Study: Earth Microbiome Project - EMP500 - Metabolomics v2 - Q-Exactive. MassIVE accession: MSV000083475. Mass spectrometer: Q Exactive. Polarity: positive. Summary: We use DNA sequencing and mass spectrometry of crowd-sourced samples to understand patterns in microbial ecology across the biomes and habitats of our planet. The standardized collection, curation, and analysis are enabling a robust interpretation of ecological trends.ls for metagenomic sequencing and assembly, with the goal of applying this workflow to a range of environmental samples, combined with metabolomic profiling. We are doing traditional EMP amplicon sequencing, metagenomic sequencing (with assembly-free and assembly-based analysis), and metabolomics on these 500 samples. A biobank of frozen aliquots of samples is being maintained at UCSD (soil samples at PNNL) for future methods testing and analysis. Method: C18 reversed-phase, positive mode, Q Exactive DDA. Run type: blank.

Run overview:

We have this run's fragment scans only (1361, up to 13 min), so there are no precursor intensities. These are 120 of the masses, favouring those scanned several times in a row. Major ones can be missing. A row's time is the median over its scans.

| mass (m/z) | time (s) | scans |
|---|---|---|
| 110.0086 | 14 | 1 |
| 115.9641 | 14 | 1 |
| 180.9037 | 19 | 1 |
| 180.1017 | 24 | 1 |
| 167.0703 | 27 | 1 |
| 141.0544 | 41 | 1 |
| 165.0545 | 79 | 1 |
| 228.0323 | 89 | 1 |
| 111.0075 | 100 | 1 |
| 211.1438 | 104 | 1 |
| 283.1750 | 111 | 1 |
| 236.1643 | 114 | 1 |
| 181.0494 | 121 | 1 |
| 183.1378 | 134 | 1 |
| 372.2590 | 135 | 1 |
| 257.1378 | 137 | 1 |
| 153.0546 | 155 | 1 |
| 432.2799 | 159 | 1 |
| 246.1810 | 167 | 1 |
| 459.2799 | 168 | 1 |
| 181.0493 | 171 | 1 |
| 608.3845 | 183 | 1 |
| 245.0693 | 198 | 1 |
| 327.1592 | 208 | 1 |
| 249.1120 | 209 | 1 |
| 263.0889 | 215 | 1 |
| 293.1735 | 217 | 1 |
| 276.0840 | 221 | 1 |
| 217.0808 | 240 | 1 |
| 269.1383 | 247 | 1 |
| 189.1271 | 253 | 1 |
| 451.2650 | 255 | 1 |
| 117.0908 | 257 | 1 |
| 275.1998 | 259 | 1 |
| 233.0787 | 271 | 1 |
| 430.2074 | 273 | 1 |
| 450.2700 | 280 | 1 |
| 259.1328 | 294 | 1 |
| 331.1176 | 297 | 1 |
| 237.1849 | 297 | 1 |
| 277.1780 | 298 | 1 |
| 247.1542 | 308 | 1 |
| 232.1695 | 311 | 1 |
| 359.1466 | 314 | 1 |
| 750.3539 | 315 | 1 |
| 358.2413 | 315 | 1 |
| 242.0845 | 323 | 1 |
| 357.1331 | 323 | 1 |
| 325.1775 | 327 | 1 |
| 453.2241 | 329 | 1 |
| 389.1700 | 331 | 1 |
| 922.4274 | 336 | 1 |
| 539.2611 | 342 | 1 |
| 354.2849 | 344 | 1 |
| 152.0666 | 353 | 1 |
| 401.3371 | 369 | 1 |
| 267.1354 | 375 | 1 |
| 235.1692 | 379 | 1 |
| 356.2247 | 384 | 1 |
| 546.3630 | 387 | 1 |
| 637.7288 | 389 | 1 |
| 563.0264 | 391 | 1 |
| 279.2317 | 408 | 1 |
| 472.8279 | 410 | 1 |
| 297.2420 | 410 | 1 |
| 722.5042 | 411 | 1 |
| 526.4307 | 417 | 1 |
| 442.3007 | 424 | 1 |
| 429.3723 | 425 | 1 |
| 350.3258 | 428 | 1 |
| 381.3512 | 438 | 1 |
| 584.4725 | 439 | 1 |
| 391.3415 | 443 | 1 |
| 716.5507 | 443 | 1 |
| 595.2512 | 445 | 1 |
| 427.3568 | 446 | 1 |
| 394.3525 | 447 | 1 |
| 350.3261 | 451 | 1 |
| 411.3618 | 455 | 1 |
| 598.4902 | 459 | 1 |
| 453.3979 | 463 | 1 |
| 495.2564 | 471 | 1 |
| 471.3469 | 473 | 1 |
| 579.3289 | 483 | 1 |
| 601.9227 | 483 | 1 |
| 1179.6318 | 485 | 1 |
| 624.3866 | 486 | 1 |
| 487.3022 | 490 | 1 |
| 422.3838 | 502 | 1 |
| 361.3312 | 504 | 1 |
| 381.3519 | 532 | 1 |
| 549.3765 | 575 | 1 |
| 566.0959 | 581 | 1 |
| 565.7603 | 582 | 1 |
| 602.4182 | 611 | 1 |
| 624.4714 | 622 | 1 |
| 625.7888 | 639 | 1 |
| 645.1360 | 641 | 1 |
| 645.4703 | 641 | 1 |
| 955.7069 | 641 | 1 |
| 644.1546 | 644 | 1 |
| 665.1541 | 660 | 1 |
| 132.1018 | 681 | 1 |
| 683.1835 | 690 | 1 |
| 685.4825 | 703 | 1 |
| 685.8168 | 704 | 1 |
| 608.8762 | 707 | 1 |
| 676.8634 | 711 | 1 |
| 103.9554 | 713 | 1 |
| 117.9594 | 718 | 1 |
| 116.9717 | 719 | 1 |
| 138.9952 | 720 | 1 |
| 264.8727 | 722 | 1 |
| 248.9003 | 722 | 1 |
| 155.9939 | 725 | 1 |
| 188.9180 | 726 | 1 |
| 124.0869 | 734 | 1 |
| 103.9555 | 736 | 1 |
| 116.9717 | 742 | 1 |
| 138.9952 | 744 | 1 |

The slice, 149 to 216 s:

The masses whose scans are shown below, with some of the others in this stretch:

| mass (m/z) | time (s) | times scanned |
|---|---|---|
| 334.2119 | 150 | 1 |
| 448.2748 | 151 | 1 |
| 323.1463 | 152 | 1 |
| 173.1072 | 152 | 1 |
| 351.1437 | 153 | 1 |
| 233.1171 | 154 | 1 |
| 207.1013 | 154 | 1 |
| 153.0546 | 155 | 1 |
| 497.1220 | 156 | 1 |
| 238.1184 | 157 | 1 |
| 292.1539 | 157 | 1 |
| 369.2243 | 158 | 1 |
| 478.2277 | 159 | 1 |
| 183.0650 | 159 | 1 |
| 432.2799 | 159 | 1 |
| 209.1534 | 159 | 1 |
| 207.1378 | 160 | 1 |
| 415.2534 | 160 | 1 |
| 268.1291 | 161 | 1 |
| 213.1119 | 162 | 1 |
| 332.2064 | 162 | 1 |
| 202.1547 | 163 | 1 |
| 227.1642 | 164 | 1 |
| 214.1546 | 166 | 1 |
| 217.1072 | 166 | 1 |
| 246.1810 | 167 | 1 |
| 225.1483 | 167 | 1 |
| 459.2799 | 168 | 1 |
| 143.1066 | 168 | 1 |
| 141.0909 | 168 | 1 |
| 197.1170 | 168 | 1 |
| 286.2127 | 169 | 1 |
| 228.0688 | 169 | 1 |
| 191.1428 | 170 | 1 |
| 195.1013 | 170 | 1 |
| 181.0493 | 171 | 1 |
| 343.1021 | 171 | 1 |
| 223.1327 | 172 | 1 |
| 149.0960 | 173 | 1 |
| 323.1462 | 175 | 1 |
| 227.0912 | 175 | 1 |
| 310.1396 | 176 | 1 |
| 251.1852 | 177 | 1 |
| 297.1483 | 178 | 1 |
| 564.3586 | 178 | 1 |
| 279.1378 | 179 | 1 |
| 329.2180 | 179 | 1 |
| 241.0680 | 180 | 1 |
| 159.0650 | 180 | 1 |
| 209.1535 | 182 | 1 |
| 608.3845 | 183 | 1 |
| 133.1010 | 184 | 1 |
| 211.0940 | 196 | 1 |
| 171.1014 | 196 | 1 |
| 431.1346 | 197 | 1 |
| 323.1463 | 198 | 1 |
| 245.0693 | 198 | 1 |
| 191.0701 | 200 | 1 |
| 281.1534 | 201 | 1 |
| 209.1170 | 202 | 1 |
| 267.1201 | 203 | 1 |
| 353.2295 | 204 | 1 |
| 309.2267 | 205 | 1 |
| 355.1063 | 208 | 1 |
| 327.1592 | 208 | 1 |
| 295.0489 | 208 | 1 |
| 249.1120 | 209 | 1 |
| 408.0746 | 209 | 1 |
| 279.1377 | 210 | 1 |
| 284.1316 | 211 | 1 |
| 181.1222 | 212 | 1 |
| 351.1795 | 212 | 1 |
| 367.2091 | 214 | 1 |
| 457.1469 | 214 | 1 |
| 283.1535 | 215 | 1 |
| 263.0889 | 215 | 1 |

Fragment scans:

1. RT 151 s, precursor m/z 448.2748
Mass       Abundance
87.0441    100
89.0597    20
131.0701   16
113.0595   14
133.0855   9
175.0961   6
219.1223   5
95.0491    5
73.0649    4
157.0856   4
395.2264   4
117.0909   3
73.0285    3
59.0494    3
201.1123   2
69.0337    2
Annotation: Best ion formula, uncertain: C18H42NO11+.
Peak assignments: m/z 87.0441 C4H7O2+; m/z 89.0597 C4H9O2+; m/z 95.0491 C6H7O+; m/z 113.0595 C6H9O2+; m/z 131.0701 C6H11O3+; m/z 133.0855 C6H13O3+; m/z 175.0961 C8H15O4+; m/z 219.1223 C10H19O5+

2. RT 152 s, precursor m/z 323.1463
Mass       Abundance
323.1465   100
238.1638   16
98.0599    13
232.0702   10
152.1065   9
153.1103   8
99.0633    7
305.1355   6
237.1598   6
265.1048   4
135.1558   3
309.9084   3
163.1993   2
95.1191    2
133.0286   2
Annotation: Best ion formula, uncertain: C15H24NaO6+. This scan alone may not settle the call.

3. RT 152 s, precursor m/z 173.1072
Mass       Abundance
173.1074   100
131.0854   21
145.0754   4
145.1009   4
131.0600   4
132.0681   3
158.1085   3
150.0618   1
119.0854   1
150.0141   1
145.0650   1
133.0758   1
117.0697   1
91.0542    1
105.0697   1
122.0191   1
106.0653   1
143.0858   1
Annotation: Best ion formula, uncertain: C11H13N2+.
Peak assignments: m/z 117.0697 C9H9+ (C2H4N2 lost); m/z 119.0854 C9H11+ (C2H2N2 lost); m/z 131.0600 C8H7N2+ (C3H6 lost); m/z 131.0854 C10H11+ (CH2N2 lost); m/z 132.0681 C8H8N2+•; m/z 133.0758 C8H9N2+ (C3H4 lost); m/z 145.0754 C9H9N2+ (C2H4 lost); m/z 173.1074 C11H13N2+ precursor

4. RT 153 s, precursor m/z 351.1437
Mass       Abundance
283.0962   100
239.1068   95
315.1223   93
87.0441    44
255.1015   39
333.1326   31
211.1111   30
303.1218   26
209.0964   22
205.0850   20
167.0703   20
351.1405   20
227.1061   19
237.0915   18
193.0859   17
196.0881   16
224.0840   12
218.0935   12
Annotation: Level 4: C18H22O7 | [M+H]+.
Peak assignments: m/z 87.0441 C4H7O2+; m/z 167.0703 C9H11O3+; m/z 193.0859 C11H13O3+; m/z 196.0881 C14H12O+•; m/z 205.0850 C12H13O3+; m/z 209.0964 C15H13O+; m/z 211.1111 C15H15O+; m/z 218.0935 C13H14O3+•; m/z 224.0840 C15H12O2+•; m/z 227.1061 C15H15O2+; m/z 237.0915 C16H13O2+; m/z 239.1068 C16H15O2+; m/z 255.1015 C16H15O3+; m/z 283.0962 C17H15O4+; m/z 303.1218 C17H19O5+ (CH4O2 lost); m/z 315.1223 C18H19O5+ (2 H2O lost); m/z 333.1326 C18H21O6+ (H2O lost); m/z 351.1405 C18H23O7+ precursor

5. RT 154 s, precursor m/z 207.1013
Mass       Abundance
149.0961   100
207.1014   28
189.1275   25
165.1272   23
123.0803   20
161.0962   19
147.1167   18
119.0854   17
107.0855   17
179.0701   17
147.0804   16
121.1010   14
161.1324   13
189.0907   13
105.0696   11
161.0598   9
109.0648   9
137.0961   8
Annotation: Composition C12H15O3+; not identified further. This scan alone may not settle the call.
Peak assignments: m/z 105.0696 C8H9+; m/z 107.0855 C8H11+; m/z 109.0648 C7H9O+ (C5H6O2 lost); m/z 119.0854 C9H11+ (C3H4O3 lost); m/z 121.1010 C9H13+ (C3H2O3 lost); m/z 123.0803 C8H11O+ (C4H4O2 lost); m/z 137.0961 C9H13O+ (C3H2O2 lost); m/z 147.0804 C10H11O+ (C2H4O2 lost); m/z 149.0961 C10H13O+ (C2H2O2 lost); m/z 161.0598 C10H9O2+ (C2H6O lost); m/z 161.0962 C11H13O+ (CH2O2 lost); m/z 179.0701 C10H11O3+ (C2H4 lost); m/z 189.0907 C12H13O2+ (H2O lost); m/z 207.1014 C12H15O3+ precursor

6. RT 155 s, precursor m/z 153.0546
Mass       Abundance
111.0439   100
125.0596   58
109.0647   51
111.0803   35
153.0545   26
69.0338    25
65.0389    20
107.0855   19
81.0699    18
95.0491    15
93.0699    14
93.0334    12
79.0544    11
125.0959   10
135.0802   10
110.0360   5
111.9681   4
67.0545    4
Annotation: C8H9O3+; most likely C8H8O3 as [M+H]+. No structure assigned.
Peak assignments: m/z 65.0389 C5H5+ (C3H4O3 lost); m/z 69.0338 C4H5O+ (C4H4O2 lost); m/z 79.0544 C6H7+ (C2H2O3 lost); m/z 81.0699 C6H9+ (C2O3 lost); m/z 93.0334 C6H5O+ (C2H4O2 lost); m/z 95.0491 C6H7O+ (C2H2O2 lost); m/z 109.0647 C7H9O+ (CO2 lost); m/z 111.0439 C6H7O2+ (C2H2O lost); m/z 125.0596 C7H9O2+ (CO lost); m/z 153.0545 C8H9O3+ precursor
Chance of each structure for C8H8O3 [M+H]+: Vanillin, COc1cc(C=O)ccc1O 0.07; Ortho-Vanillin, COc1cccc(C=O)c1O 0.03; not listed 0.90

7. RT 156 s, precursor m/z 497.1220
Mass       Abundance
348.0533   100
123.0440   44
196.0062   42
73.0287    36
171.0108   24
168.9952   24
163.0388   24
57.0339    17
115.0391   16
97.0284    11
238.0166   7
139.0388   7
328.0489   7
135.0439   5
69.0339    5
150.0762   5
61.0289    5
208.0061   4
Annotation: Tentative formulas, best first: C21H25N2O10S+ 0.64. Under C21H25N2O10S+: fragment formulas: 348.0533 C16H14NO6S+, 328.0489 C13H14NO7S+, 238.0166 C10H8NO4S+, 196.0062 C8H6NO3S+, 171.0108 C7H7O3S+, 168.9952 C7H5O3S+, 163.0388 C9H7O3+, 150.0762 C5H12NO4+, 139.0388 C7H7O3+, 135.0439 C8H7O2+, 123.0440 C7H7O2+, 115.0391 C5H7O3+, 97.0284 C5H5O2+, 73.0287 C3H5O2+, 69.0339 C4H5O+, 61.0289 C2H5O2+, 57.0339 C3H5O+. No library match.

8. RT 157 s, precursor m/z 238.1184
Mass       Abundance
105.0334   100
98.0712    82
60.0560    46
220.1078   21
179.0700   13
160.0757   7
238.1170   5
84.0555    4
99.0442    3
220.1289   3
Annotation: Best ion formula, uncertain: C11H16N3O3+.
Peak assignments: m/z 98.0712 C4H8N3+; m/z 105.0334 C7H5O+; m/z 160.0757 C10H10NO+ (CH6N2O2 lost); m/z 179.0700 C10H11O3+ (CH5N3 lost); m/z 220.1078 C11H14N3O2+ (H2O lost); m/z 238.1170 C11H16N3O3+ precursor

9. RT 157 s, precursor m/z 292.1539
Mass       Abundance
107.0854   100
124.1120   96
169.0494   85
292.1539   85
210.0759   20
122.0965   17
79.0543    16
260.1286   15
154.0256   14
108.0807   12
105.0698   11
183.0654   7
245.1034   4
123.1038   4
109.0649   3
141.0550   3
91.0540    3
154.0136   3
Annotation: Composition C16H22NO4+; not identified further.
Peak assignments: m/z 79.0543 C6H7+; m/z 105.0698 C8H9+; m/z 107.0854 C8H11+; m/z 108.0807 C7H10N+; m/z 122.0965 C8H12N+; m/z 124.1120 C8H14N+; m/z 154.0256 C7H6O4+•; m/z 169.0494 C8H9O4+; m/z 183.0654 C9H11O4+; m/z 210.0759 C10H12NO4+ (C6H10 lost); m/z 260.1286 C15H18NO3+ (CH4O lost); m/z 292.1539 C16H22NO4+ precursor

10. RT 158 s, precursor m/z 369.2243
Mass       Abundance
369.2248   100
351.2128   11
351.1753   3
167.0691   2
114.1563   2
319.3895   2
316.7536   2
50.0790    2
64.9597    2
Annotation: Best ion formula, uncertain: C18H34NaO6+. This scan alone may not settle the call.

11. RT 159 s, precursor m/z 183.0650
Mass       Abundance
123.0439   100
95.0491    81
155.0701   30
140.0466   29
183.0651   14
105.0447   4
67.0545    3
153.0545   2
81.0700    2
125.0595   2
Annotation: C9H11O4+; most likely C9H10O4 as [M+H]+. No structure assigned.
Peak assignments: m/z 95.0491 C6H7O+ (C3H4O3 lost); m/z 123.0439 C7H7O2+ (C2H4O2 lost); m/z 140.0466 C7H8O3+•; m/z 155.0701 C8H11O3+ (CO lost); m/z 183.0651 C9H11O4+ precursor
Chance of each structure for C9H10O4 [M+H]+: Syringaldehyde, COc1cc(C=O)cc(OC)c1O 0.28; 5-hydroxy-2,4-dimethoxybenzaldehyde, COc1cc(OC)c(C=O)cc1O 0.03; 4-hydroxy-2,5-dimethoxybenzaldehyde, COc1cc(C=O)c(OC)cc1O 0.03; not listed 0.66

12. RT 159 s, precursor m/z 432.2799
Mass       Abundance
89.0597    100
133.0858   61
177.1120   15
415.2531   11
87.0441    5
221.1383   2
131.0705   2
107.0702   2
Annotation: Likely Nonaethylene glycol, OCCOCCOCCOCCOCCOCCOCCOCCOCCO (C18H38O10, [M+NH4]+).
Peak assignments: m/z 87.0441 C4H7O2+; m/z 89.0597 C4H9O2+ (piece *CCOCCO); m/z 133.0858 C6H13O3+ (piece *CCOCCOCCO); m/z 177.1120 C8H17O4+ (piece *CCOCCOCCOCCO); m/z 415.2531 C18H39O10+ (NH3 lost)
Chance of each structure for C18H38O10 [M+NH4]+: Nonaethylene glycol, OCCOCCOCCOCCOCCOCCOCCOCCOCCO 0.88; not listed 0.12

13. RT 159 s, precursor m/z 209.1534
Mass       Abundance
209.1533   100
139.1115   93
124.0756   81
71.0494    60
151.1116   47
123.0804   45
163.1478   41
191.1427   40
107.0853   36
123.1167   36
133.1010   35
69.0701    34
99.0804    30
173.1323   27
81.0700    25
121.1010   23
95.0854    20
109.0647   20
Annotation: C13H21O2+; most likely C13H20O2 as [M+H]+. No structure assigned.
Peak assignments: m/z 69.0701 C5H9+; m/z 71.0494 C4H7O+; m/z 81.0700 C6H9+; m/z 95.0854 C7H11+; m/z 99.0804 C6H11O+; m/z 107.0853 C8H11+; m/z 109.0647 C7H9O+; m/z 121.1010 C9H13+ (C4H8O2 lost); m/z 123.0804 C8H11O+ (C5H10O lost); m/z 123.1167 C9H15+ (C4H6O2 lost); m/z 133.1010 C10H13+ (C3H8O2 lost); m/z 139.1115 C9H15O+ (C4H6O lost); m/z 151.1116 C10H15O+ (C3H6O lost); m/z 163.1478 C12H19+ (CH2O2 lost); m/z 173.1323 C13H17+ (2 H2O lost); m/z 191.1427 C13H19O+ (H2O lost); m/z 209.1533 C13H21O2+ precursor
Chance of each structure for C13H20O2 [M+H]+: CC(=O)C=CC12OC1(C)CCCC2(C)C 0.07; 2,4,4-Trimethyl-3-(3-oxobutyl)cyclohex-2-enone, CC(=O)CCC1=C(C)C(=O)CCC1(C)C 0.04; not listed 0.89

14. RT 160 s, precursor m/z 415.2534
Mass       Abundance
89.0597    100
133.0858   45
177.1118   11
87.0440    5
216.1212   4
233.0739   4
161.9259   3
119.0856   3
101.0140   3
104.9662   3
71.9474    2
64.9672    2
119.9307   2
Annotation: Elutes with scan 12, and together they fit one molecule, C18H38O10, as [M+NH4]+ there and [M+H]+ here. Best structure, with high confidence: Nonaethylene glycol, OCCOCCOCCOCCOCCOCCOCCOCCOCCO (C18H38O10, [M+H]+).
Peak assignments: m/z 87.0440 C4H7O2+; m/z 89.0597 C4H9O2+ (piece *CCOCCO); m/z 133.0858 C6H13O3+ (piece *CCOCCOCCO); m/z 177.1118 C8H17O4+ (piece *CCOCCOCCOCCO)
Chance of each structure for C18H38O10 [M+H]+: Nonaethylene glycol, OCCOCCOCCOCCOCCOCCOCCOCCOCCO 0.91; not listed 0.09

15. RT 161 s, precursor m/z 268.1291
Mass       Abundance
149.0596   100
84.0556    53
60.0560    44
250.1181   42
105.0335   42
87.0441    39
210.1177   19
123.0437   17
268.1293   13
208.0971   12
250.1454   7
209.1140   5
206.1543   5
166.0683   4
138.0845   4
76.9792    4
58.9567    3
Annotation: Best ion formula, uncertain: C12H18N3O4+.
Peak assignments: m/z 84.0556 C3H6N3+; m/z 87.0441 C4H7O2+; m/z 105.0335 C7H5O+; m/z 123.0437 C7H7O2+; m/z 149.0596 C9H9O2+; m/z 208.0971 C11H14NO3+ (CH4N2O lost); m/z 250.1181 C12H16N3O3+ (H2O lost); m/z 268.1293 C12H18N3O4+ precursor

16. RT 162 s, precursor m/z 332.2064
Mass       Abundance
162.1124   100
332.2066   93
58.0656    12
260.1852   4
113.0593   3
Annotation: Best ion formula, uncertain: C16H30NO6+. This scan alone may not settle the call.
Peak assignments: m/z 58.0656 C3H8N+; m/z 162.1124 C7H16NO3+; m/z 260.1852 C13H26NO4+ (C3H4O2 lost); m/z 332.2066 C16H30NO6+ precursor

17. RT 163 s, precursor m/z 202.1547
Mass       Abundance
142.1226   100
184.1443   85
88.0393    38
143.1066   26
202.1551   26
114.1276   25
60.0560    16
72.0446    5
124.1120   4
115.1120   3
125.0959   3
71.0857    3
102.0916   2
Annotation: C9H20N3O2+; most likely C9H19N3O2 as [M+H]+. No structure assigned.
Peak assignments: m/z 72.0446 C3H6NO+; m/z 88.0393 C3H6NO2+; m/z 114.1276 C7H16N+ (C2H4N2O2 lost); m/z 124.1120 C8H14N+ (CH6N2O2 lost); m/z 142.1226 C8H16NO+ (CH4N2O lost); m/z 143.1066 C8H15O2+ (CH5N3 lost); m/z 184.1443 C9H18N3O+ (H2O lost); m/z 202.1551 C9H20N3O2+ precursor

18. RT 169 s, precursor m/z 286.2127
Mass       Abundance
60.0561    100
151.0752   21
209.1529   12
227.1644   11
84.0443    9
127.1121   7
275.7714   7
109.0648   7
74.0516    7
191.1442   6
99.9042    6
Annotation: Tentative formulas, best first: C14H28N3O3+ 0.55. If right, neutral C14H27N3O3, [M+H]+. Under C14H28N3O3+: fragment formulas: 227.1644 C13H23O3+, 209.1529 C13H21O2+, 151.0752 C9H11O2+, 127.1121 C8H15O+, 109.0648 C7H9O+, 84.0443 C4H6NO+. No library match.

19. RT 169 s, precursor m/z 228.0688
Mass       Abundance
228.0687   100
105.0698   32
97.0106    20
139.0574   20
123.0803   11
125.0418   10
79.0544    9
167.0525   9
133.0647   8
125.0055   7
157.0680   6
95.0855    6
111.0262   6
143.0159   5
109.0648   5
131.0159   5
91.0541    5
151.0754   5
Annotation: Best ion formula, uncertain: C10H14NO3S+.
Peak assignments: m/z 79.0544 C6H7+; m/z 91.0541 C7H7+; m/z 95.0855 C7H11+; m/z 97.0106 C5H5S+; m/z 105.0698 C8H9+; m/z 109.0648 C7H9O+; m/z 111.0262 C6H7S+; m/z 123.0803 C8H11O+; m/z 125.0055 C6H5OS+; m/z 125.0418 C7H9S+; m/z 131.0159 C5H7O2S+ (C5H7NO lost); m/z 133.0647 C9H9O+ (CH5NO2S lost); m/z 139.0574 C8H11S+ (C2H3NO3 lost); m/z 143.0159 C6H7O2S+ (C4H7NO lost); m/z 151.0754 C9H11O2+ (CH3NOS lost); m/z 157.0680 C8H13OS+ (C2HNO2 lost); m/z 167.0525 C9H11OS+ (CH3NO2 lost); m/z 228.0687 C10H14NO3S+ precursor

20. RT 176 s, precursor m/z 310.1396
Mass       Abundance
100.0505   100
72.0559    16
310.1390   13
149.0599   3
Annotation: Best ion formula, uncertain: C14H20N3O5+. This ion alone may not settle the call.
Peak assignments: m/z 100.0505 C3H6N3O+; m/z 310.1390 C14H20N3O5+ precursor

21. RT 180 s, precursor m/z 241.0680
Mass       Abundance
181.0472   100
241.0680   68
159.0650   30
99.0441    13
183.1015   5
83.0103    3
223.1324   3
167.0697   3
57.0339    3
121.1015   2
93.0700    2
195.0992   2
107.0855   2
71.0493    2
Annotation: Best structure, with high confidence: triacetin, CC(=O)OCC(COC(C)=O)OC(C)=O (C9H14O6, [M+Na]+).
Peak assignments: m/z 99.0441 C5H7O2+; m/z 159.0650 C7H11O4+ (C2H3NaO2 lost); m/z 181.0472 C7H10NaO4+ (C2H4O2 lost); m/z 241.0680 C9H14NaO6+ precursor
Chance of each structure for C9H14O6 [M+Na]+: triacetin, CC(=O)OCC(COC(C)=O)OC(C)=O 0.90; not listed 0.10

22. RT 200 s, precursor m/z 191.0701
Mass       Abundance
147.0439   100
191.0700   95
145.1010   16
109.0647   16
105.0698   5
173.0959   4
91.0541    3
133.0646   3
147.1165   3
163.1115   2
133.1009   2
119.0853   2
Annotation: Composition C11H11O3+; not identified further.
Peak assignments: m/z 105.0698 C8H9+ (C3H2O3 lost); m/z 109.0647 C7H9O+ (C4H2O2 lost); m/z 147.0439 C9H7O2+ (C2H4O lost); m/z 191.0700 C11H11O3+ precursor

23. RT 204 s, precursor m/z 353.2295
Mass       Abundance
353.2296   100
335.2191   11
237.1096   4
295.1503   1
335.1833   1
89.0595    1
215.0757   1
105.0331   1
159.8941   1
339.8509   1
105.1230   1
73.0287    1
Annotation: C18H34NaO5+; most likely C18H34O5 as [M+Na]+. No structure assigned.
Peak assignments: m/z 73.0287 C3H5O2+; m/z 105.0331 C7H5O+; m/z 237.1096 C11H18NaO4+; m/z 335.2191 C18H32NaO4+ (H2O lost); m/z 353.2296 C18H34NaO5+ precursor

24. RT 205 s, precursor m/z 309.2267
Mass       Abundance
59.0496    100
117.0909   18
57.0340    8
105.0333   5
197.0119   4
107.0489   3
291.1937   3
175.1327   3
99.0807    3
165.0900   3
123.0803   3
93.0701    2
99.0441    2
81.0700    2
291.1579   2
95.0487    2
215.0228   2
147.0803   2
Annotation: C15H33O6+; most likely C15H32O6 as [M+H]+. No structure assigned.
Peak assignments: m/z 57.0340 C3H5O+; m/z 59.0496 C3H7O+; m/z 105.0333 C7H5O+; m/z 117.0909 C6H13O2+
Chance of each structure for C15H32O6 [M+H]+: PPG (5), CC(O)COC(C)COC(C)COC(C)COC(C)CO 0.28; CC(O)COCC(C)OC(C)COCC(C)OC(C)CO 0.08; CC(O)COC(C)COCC(C)OCC(C)OCC(C)O 0.04; OCCCOCCCOCCCOCCCOCCCO 0.03; not listed 0.57

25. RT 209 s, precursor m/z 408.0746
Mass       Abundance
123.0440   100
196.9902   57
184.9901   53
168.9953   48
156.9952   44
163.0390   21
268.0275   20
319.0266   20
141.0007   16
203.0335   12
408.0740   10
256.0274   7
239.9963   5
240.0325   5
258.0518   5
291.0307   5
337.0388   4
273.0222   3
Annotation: Level 4: C18H18NO8S+.
Peak assignments: m/z 123.0440 C7H7O2+; m/z 141.0007 C6H5O2S+; m/z 156.9952 C6H5O3S+; m/z 163.0390 C9H7O3+; m/z 168.9953 C7H5O3S+; m/z 184.9901 C7H5O4S+; m/z 196.9902 C8H5O4S+; m/z 203.0335 C11H7O4+; m/z 239.9963 C9H6NO5S+; m/z 240.0325 C10H10NO4S+; m/z 256.0274 C10H10NO5S+; m/z 268.0275 C11H10NO5S+; m/z 319.0266 C15H11O6S+ (C3H7NO2 lost); m/z 408.0740 C18H18NO8S+ precursor

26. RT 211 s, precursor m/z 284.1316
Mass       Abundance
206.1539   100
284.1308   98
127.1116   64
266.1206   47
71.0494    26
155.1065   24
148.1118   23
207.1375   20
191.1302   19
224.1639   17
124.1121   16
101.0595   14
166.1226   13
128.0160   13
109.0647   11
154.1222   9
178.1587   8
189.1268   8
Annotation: C14H22NO3S+; most likely C14H21NO3S as [M+H]+. No structure assigned.
Peak assignments: m/z 71.0494 C4H7O+; m/z 101.0595 C5H9O2+; m/z 109.0647 C7H9O+; m/z 124.1121 C8H14N+; m/z 127.1116 C8H15O+; m/z 128.0160 C5H6NOS+; m/z 148.1118 C10H14N+; m/z 154.1222 C9H16NO+; m/z 155.1065 C9H15O2+; m/z 166.1226 C10H16NO+; m/z 178.1587 C12H20N+; m/z 189.1268 C13H17O+ (CH5NO2S lost); m/z 191.1302 C12H17NO+•; m/z 206.1539 C13H20NO+ (CH2O2S lost); m/z 207.1375 C13H19O2+ (CH3NOS lost); m/z 224.1639 C13H22NO2+ (COS lost); m/z 266.1206 C14H20NO2S+ (H2O lost); m/z 284.1308 C14H22NO3S+ precursor

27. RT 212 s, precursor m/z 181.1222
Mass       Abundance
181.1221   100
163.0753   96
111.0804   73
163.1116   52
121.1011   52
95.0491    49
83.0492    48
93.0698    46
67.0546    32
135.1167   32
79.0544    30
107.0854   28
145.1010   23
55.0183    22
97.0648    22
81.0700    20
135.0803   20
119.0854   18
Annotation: Composition C11H17O2+; not identified further.
Peak assignments: m/z 55.0183 C3H3O+; m/z 67.0546 C5H7+; m/z 79.0544 C6H7+; m/z 81.0700 C6H9+; m/z 83.0492 C5H7O+ (C6H10O lost); m/z 93.0698 C7H9+ (C4H8O2 lost); m/z 95.0491 C6H7O+ (C5H10O lost); m/z 97.0648 C6H9O+ (C5H8O lost); m/z 107.0854 C8H11+ (C3H6O2 lost); m/z 111.0804 C7H11O+ (C4H6O lost); m/z 119.0854 C9H11+ (C2H6O2 lost); m/z 121.1011 C9H13+ (C2H4O2 lost); m/z 135.0803 C9H11O+ (C2H6O lost); m/z 135.1167 C10H15+ (CH2O2 lost); m/z 145.1010 C11H13+ (2 H2O lost); m/z 163.1116 C11H15O+ (H2O lost); m/z 181.1221 C11H17O2+ precursor

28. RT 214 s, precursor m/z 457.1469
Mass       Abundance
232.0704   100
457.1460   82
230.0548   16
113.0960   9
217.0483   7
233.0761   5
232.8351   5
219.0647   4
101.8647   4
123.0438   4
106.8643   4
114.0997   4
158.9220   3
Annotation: C22H26NaO9+; most likely C22H26O9 as [M+Na]+. No structure assigned.
Peak assignments: m/z 113.0960 C7H13O+; m/z 219.0647 C12H11O4+; m/z 230.0548 C11H11NaO4+•; m/z 232.0704 C11H13NaO4+•; m/z 457.1460 C22H26NaO9+ precursor
Chance of each structure for C22H26O9 [M+Na]+: COc1cc(C(=O)C(CO)Oc2c(OC)cc(C=CCO)cc2OC)cc(OC)c1O (in silico) 0.12; COc1cc(C(O)C(CO)Oc2c(OC)cc(C=CCO)cc2OC)cc2c1OCO2 (in silico) 0.05; not listed 0.83

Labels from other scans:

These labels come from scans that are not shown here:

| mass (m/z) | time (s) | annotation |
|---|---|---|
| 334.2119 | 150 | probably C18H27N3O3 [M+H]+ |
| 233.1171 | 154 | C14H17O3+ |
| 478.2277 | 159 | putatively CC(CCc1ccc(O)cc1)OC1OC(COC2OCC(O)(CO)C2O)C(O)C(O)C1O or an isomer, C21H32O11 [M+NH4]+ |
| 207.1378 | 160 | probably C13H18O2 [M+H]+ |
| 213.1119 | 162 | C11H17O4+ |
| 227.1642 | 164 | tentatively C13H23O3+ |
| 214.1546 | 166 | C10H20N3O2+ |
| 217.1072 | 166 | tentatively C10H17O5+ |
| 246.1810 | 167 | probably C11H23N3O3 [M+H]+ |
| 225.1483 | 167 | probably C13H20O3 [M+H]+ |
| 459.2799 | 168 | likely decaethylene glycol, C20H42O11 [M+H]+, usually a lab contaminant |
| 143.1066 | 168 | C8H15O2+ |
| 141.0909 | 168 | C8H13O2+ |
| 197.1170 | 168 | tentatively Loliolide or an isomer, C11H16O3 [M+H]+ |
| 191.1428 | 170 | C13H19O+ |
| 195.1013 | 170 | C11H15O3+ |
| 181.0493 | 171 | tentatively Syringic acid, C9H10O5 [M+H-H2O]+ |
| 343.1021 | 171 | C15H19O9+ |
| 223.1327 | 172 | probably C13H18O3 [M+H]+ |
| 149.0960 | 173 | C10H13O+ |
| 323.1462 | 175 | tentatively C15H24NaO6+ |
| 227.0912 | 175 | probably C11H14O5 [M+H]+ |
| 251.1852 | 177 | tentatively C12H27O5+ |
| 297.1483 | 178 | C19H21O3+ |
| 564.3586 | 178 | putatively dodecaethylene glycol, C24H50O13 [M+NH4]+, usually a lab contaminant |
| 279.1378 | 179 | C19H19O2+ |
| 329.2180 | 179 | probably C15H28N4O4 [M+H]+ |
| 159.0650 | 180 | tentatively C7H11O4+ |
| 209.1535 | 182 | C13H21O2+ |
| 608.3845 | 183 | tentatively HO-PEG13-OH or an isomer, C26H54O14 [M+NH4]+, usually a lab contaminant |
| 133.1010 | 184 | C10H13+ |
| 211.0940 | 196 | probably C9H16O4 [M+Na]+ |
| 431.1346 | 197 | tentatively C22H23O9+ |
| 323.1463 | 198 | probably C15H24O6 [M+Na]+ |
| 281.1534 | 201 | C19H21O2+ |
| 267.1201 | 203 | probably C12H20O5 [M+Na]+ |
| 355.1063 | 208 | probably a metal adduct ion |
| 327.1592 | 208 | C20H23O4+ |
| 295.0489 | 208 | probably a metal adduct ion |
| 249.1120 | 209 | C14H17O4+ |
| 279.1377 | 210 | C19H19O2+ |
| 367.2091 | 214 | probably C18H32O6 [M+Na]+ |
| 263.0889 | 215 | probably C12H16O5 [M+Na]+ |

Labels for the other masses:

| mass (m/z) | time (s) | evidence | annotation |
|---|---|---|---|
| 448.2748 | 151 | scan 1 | tentatively C18H42NO11+ |
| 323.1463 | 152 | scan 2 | tentatively C15H24NaO6+ |
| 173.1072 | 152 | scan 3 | tentatively C11H13N2+ |
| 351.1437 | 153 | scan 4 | probably C18H22O7 [M+H]+ |
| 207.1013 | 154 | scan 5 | probably C12H15O3+ |
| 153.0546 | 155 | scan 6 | probably C8H8O3 [M+H]+ |
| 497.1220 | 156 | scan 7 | unlabelled |
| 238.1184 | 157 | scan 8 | tentatively C11H16N3O3+ |
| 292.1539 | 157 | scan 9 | C16H22NO4+ |
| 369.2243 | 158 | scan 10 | tentatively C18H34NaO6+ |
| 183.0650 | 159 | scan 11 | probably C9H10O4 [M+H]+ |
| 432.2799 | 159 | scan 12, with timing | probably [M+NH4]+ of the molecule that gives 415.2534 (Nonaethylene glycol), usually a lab contaminant |
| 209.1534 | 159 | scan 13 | probably C13H20O2 [M+H]+ |
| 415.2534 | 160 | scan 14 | Nonaethylene glycol, C18H38O10 [M+H]+, usually a lab contaminant |
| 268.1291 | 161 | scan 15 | tentatively C12H18N3O4+ |
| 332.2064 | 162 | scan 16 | tentatively C16H30NO6+ |
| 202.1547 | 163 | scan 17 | probably C9H19N3O2 [M+H]+ |
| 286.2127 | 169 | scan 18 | unlabelled |
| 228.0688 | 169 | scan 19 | tentatively C10H14NO3S+ |
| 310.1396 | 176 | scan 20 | tentatively C14H20N3O5+ |
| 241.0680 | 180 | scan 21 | triacetin, C9H14O6 [M+Na]+ |
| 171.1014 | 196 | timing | probably [M+H-H2O]+ of the molecule that gives 211.0940 (C9H16O4) |
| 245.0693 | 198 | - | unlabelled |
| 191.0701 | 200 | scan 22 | C11H11O3+ |
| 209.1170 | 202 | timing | probably [M+H-2H2O]+ of the molecule that gives 267.1201 (C12H20O5) |
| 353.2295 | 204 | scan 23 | probably C18H34O5 [M+Na]+ |
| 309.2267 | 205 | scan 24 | probably C15H32O6 [M+H]+ |
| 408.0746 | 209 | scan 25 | C18H18NO8S+ |
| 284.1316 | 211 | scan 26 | probably C14H21NO3S [M+H]+ |
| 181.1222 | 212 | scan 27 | C11H17O2+ |
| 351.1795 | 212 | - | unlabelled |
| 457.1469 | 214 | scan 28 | probably C22H26O9 [M+Na]+ |
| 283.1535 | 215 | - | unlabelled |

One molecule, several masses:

- At 160 s, 2 masses probably come from one molecule, Nonaethylene glycol (C18H38O10), usually a lab contaminant: 415.2534 [M+H]+ and 432.2799 [M+NH4]+.
- At 196 s, 2 masses probably come from one molecule, C9H16O4: 211.0940 [M+Na]+ and 171.1014 [M+H-H2O]+.
- At 203 s, 2 masses probably come from one molecule, C12H20O5: 267.1201 [M+Na]+ and 209.1170 [M+H-2H2O]+.